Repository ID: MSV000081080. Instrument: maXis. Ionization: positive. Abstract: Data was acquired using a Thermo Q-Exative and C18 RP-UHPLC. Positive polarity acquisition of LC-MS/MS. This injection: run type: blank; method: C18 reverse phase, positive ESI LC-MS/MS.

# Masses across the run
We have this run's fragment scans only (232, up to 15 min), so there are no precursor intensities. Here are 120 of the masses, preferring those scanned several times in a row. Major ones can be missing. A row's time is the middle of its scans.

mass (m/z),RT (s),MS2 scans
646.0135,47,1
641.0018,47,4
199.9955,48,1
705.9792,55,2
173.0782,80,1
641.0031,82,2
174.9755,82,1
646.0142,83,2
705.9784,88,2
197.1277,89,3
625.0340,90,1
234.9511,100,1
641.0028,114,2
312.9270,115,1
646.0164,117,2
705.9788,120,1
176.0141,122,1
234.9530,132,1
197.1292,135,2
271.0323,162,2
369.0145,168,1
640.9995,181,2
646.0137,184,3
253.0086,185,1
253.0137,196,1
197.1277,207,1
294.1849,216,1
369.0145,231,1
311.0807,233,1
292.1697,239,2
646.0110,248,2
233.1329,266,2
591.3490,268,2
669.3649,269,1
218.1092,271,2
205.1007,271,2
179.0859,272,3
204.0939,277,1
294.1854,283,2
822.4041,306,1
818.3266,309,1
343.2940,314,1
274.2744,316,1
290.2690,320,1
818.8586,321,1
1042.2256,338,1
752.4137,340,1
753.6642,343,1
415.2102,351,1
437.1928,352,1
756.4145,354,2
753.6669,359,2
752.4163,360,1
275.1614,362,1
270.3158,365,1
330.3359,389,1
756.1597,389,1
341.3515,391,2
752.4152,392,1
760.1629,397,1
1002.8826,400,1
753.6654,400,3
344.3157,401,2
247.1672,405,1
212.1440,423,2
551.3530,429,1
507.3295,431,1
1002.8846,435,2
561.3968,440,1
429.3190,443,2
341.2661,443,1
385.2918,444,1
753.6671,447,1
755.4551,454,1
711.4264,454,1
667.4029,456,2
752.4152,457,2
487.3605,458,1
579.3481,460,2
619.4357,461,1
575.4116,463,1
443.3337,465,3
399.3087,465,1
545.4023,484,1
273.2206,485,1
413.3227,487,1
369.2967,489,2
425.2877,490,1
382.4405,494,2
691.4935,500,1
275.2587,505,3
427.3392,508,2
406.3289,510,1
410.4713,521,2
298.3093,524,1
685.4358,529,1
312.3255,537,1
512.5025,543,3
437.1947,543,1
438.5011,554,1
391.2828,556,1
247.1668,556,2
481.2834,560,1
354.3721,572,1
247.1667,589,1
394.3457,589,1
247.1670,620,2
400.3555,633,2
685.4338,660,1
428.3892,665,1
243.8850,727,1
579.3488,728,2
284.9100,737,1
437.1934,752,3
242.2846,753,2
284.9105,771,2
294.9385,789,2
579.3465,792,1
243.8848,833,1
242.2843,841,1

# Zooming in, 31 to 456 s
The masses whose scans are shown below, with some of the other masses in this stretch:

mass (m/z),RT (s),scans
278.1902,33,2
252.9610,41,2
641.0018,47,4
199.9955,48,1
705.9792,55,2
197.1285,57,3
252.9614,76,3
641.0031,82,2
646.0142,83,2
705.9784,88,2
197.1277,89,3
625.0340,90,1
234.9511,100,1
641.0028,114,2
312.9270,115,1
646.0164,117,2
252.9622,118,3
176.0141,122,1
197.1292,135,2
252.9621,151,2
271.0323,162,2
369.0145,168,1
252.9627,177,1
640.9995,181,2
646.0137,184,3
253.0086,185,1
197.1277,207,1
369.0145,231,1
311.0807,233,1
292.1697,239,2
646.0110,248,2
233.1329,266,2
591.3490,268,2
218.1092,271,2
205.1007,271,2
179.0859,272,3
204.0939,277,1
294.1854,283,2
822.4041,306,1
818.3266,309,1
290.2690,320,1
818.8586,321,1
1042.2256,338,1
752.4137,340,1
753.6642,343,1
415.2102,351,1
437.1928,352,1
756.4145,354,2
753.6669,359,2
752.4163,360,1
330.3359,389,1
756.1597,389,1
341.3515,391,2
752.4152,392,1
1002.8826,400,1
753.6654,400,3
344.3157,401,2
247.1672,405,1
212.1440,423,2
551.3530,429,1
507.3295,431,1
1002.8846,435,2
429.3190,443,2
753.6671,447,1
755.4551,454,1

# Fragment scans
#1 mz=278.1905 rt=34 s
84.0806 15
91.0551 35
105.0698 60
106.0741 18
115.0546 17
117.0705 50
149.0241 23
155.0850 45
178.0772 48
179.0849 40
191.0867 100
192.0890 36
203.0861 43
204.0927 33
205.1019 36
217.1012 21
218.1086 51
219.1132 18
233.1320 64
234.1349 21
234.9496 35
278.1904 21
The ion is C20H24N+. A better scan would help confirm this. (p = 0.97).
Annotated peaks:
  84.0806: C5H10N+
  91.0551: C7H7+
  105.0698: C8H9+
  115.0546: C9H7+
  117.0705: C9H9+
  155.0850: C12H11+
  178.0772: C14H10+•
  191.0867: C15H11+ (C5H13N lost)
  205.1019: C16H13+ (C4H11N lost)
  218.1086: C17H14+•
  233.1320: C18H17+ (C2H7N lost)
  278.1904: precursor

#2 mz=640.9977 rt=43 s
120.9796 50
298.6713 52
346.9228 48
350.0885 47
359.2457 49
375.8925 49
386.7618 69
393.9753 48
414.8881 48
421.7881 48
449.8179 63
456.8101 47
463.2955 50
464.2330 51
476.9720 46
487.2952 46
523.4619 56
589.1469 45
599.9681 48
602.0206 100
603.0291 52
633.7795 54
Reads as inorganic or metal-containing ion. (p = 0.65)

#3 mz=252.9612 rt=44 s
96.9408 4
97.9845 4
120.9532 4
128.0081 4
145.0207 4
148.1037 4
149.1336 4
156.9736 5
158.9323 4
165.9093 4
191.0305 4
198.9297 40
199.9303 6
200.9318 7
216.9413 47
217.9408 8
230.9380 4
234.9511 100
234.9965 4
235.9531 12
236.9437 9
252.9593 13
Reads as inorganic or metal-containing ion. (p = 0.80)

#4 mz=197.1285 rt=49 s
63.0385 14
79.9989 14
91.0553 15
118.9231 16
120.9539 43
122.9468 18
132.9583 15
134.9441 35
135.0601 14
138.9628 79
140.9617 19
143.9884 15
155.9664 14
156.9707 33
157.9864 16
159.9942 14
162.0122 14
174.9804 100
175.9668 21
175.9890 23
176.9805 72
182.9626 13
Ion formula probably C10H17N2O2+. Some main peaks are unassigned, so the spectrum may be mixed.

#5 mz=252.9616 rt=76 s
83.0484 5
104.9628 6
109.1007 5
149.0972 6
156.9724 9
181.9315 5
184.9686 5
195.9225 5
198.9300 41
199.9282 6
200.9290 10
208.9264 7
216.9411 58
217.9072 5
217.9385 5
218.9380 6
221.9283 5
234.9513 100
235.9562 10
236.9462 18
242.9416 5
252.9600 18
Reads as inorganic or metal-containing ion. (p = 0.80)

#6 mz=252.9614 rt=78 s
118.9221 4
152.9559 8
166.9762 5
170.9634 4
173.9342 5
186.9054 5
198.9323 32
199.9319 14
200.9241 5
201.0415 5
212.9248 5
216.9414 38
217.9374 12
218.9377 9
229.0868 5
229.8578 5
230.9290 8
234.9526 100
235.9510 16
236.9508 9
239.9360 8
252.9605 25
Reads as inorganic or metal-containing ion. (p = 0.80)

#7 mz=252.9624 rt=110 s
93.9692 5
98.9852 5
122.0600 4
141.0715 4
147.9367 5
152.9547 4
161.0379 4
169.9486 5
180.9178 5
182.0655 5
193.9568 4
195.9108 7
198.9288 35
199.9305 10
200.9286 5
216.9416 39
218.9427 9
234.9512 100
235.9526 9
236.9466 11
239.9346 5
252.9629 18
Reads as inorganic or metal-containing ion. (p = 0.80)

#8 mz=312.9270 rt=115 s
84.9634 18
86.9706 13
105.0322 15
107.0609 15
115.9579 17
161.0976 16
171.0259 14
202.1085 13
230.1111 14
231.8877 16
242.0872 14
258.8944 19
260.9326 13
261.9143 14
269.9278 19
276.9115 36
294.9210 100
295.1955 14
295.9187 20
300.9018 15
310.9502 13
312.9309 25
Reads as inorganic or metal-containing ion. (p = 0.65)

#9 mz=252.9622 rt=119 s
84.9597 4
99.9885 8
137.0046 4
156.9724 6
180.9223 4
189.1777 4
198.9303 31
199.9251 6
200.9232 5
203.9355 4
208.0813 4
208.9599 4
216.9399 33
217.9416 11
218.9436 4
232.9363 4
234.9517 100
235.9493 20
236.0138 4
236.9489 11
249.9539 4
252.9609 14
Reads as inorganic or metal-containing ion. (p = 0.80)

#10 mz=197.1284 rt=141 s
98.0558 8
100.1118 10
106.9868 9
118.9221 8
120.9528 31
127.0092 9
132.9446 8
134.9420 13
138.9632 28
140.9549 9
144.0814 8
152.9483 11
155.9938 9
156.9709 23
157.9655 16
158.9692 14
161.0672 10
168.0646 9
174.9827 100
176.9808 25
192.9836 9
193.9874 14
By mass alone: 100.1118 C6H14N+.

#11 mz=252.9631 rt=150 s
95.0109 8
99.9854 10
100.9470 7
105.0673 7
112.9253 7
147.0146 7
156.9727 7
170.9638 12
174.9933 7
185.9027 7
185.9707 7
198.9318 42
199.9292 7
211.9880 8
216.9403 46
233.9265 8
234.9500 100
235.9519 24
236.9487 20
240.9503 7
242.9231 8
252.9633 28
Reads as inorganic or metal-containing ion. (p = 0.65)

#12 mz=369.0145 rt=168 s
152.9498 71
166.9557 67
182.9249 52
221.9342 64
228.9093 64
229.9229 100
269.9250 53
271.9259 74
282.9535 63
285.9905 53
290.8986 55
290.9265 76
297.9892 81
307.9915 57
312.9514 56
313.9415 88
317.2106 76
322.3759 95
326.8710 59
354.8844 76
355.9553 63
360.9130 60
Reads as inorganic or metal-containing ion. (p = 0.65)

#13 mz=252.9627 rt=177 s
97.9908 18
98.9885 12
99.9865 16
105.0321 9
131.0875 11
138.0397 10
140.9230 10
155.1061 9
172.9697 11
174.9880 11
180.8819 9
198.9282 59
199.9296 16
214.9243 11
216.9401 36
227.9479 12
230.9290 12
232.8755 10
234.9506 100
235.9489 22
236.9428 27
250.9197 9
Reads as inorganic or metal-containing ion. (p = 0.65)

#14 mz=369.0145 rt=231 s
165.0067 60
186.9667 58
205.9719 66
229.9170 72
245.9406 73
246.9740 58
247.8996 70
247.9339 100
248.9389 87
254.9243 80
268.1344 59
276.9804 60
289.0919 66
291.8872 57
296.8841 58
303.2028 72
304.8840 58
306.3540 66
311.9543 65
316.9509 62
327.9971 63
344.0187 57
Reads as inorganic or metal-containing ion. (p = 0.65)

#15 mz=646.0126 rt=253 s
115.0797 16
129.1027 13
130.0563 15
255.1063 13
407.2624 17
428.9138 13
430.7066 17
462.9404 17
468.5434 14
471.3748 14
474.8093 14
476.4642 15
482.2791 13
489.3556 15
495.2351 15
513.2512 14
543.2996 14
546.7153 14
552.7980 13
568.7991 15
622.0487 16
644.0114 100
By mass alone: 129.1027 C6H13N2O+.

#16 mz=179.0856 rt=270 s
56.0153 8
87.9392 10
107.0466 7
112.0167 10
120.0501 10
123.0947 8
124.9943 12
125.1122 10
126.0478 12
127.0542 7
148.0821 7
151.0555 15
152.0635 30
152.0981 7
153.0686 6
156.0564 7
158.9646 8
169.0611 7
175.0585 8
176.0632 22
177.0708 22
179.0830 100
Ion formula probably C14H11+.

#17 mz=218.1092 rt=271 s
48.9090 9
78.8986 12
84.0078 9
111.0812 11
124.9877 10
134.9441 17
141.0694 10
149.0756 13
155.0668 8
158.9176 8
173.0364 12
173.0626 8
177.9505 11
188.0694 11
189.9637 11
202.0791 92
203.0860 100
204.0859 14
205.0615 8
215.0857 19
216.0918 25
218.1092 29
Reads as metal adduct ion. (p = 0.51)

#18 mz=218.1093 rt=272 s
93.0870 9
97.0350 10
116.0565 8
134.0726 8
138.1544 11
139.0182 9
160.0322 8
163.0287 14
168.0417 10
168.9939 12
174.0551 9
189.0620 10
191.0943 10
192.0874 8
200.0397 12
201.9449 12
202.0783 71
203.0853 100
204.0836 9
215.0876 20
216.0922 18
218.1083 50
Ion formula probably C12H13FN3+. (p = 0.52).
Annotated peaks:
  134.0726: C7H8N3+ (C5H5F lost)
  202.0783: C11H9FN3+ (CH4 lost)
  203.0853: C11H10FN3+•
  218.1083: precursor

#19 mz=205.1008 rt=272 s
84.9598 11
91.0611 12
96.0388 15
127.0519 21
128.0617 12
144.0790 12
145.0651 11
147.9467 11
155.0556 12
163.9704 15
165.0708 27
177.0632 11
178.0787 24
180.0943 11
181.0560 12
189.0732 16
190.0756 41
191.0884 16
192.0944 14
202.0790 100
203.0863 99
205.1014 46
Ion formula probably C16H13+. A better scan would help confirm this.

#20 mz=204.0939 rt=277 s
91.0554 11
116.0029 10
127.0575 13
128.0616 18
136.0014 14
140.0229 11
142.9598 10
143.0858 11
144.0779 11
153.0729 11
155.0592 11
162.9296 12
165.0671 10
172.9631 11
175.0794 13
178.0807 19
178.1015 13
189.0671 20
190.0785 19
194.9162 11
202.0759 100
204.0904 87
Unassigned.

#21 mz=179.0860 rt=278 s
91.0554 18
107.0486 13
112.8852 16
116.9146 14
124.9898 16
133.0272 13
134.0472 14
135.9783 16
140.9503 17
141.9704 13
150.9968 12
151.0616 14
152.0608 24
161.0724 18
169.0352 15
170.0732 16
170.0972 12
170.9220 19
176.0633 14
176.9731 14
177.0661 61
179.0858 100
Ion formula probably C14H11+. A better scan would help confirm this.

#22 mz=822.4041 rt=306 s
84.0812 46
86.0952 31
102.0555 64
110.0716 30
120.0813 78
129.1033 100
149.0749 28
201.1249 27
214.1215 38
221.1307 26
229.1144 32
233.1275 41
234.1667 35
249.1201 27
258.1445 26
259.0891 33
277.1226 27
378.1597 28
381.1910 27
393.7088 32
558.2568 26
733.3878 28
By mass alone: 129.1033 C6H13N2O+, 120.0813 C8H10N+, 110.0716 C5H8N3+, 102.0555 C4H8NO2+, 84.0812 C5H10N+.

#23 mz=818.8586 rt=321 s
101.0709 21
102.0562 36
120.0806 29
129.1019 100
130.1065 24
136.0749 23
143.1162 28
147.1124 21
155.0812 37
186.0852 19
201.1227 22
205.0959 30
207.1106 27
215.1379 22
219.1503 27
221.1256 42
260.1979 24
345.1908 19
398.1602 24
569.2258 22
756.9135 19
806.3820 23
By mass alone: 120.0806 C8H10N+, 101.0709 C4H9N2O+.

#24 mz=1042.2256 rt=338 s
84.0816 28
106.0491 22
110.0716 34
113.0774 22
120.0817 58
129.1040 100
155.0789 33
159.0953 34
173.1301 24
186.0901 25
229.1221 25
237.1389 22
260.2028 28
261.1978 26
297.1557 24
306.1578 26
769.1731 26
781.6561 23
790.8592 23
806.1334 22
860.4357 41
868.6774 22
By mass alone: 120.0817 C8H10N+, 110.0716 C5H8N3+, 84.0816 C5H10N+.

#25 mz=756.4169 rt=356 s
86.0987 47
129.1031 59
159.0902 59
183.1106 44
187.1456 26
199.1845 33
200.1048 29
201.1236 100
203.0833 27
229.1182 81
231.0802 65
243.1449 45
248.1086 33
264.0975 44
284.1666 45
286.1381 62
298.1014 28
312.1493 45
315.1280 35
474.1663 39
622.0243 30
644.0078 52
By mass alone: 129.1031 C6H13N2O+.

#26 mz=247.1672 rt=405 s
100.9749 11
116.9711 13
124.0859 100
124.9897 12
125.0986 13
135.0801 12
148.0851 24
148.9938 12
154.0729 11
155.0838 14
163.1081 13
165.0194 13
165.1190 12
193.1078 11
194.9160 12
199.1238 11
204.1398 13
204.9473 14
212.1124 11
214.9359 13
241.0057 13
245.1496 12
Ion formula probably C12H19N6+. The call may need more than this one scan. Some main peaks are unassigned, so the spectrum may be mixed.

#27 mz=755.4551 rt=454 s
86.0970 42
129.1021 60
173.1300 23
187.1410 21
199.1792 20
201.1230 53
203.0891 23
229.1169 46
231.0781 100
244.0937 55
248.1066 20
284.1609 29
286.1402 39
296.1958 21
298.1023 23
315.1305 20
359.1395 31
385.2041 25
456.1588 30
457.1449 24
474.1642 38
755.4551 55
By mass alone: 86.0970 C5H12N+.

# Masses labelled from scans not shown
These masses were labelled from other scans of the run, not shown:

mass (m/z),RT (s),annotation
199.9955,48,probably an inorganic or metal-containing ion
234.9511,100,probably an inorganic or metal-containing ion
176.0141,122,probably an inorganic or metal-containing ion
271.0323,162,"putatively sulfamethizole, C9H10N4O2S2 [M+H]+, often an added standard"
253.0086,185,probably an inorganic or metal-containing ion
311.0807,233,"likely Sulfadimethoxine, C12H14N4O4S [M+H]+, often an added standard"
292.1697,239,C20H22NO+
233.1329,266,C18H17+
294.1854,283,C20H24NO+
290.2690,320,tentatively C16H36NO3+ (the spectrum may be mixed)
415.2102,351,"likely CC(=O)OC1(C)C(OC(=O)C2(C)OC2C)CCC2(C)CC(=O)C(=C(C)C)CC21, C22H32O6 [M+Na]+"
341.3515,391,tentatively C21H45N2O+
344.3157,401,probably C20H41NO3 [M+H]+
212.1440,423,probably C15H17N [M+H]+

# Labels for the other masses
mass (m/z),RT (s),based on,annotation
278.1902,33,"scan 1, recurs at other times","probably C20H24N+ (perhaps background, or a peak's tail)"
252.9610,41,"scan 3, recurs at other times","probably an inorganic or metal-containing ion (perhaps background, or a peak's tail)"
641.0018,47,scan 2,probably an inorganic or metal-containing ion
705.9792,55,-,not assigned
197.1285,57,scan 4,tentatively C10H17N2O2+ (the spectrum may be mixed)
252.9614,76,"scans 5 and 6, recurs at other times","probably an inorganic or metal-containing ion (perhaps background, or a peak's tail)"
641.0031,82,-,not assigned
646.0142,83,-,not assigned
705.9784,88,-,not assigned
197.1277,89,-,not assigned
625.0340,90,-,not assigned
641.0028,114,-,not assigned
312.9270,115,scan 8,probably an inorganic or metal-containing ion
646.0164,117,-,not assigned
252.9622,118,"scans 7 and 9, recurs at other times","probably an inorganic or metal-containing ion (perhaps background, or a peak's tail)"
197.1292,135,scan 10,not assigned
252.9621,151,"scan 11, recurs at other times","probably an inorganic or metal-containing ion (perhaps background, or a peak's tail)"
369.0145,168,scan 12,probably an inorganic or metal-containing ion
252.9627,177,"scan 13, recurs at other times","probably an inorganic or metal-containing ion (perhaps background, or a peak's tail)"
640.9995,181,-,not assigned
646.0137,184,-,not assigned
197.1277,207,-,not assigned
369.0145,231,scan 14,probably an inorganic or metal-containing ion
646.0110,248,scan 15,not assigned
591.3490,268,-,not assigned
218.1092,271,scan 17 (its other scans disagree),probably a metal adduct ion
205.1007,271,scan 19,tentatively C16H13+
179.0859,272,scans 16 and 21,tentatively C14H11+
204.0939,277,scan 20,not assigned
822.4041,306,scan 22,not assigned
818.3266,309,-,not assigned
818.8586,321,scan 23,not assigned
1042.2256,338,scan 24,not assigned
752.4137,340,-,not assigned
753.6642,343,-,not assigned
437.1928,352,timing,probably [M+2Na-H]+ of the molecule that gives 415.2102 (C22H32O6)
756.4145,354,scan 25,not assigned
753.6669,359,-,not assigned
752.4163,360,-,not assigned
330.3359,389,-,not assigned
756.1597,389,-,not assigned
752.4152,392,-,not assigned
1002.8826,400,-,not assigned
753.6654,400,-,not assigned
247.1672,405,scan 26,tentatively C12H19N6+ (the spectrum may be mixed)
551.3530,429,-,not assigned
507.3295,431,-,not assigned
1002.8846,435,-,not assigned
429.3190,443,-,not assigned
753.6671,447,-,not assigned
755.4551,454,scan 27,not assigned

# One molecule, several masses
- At 351 s, 2 masses probably come from one molecule, likely CC(=O)OC1(C)C(OC(=O)C2(C)OC2C)CCC2(C)CC(=O)C(=C(C)C)CC21 (C22H32O6): 415.2102 [M+Na]+ and 437.1928 [M+2Na-H]+.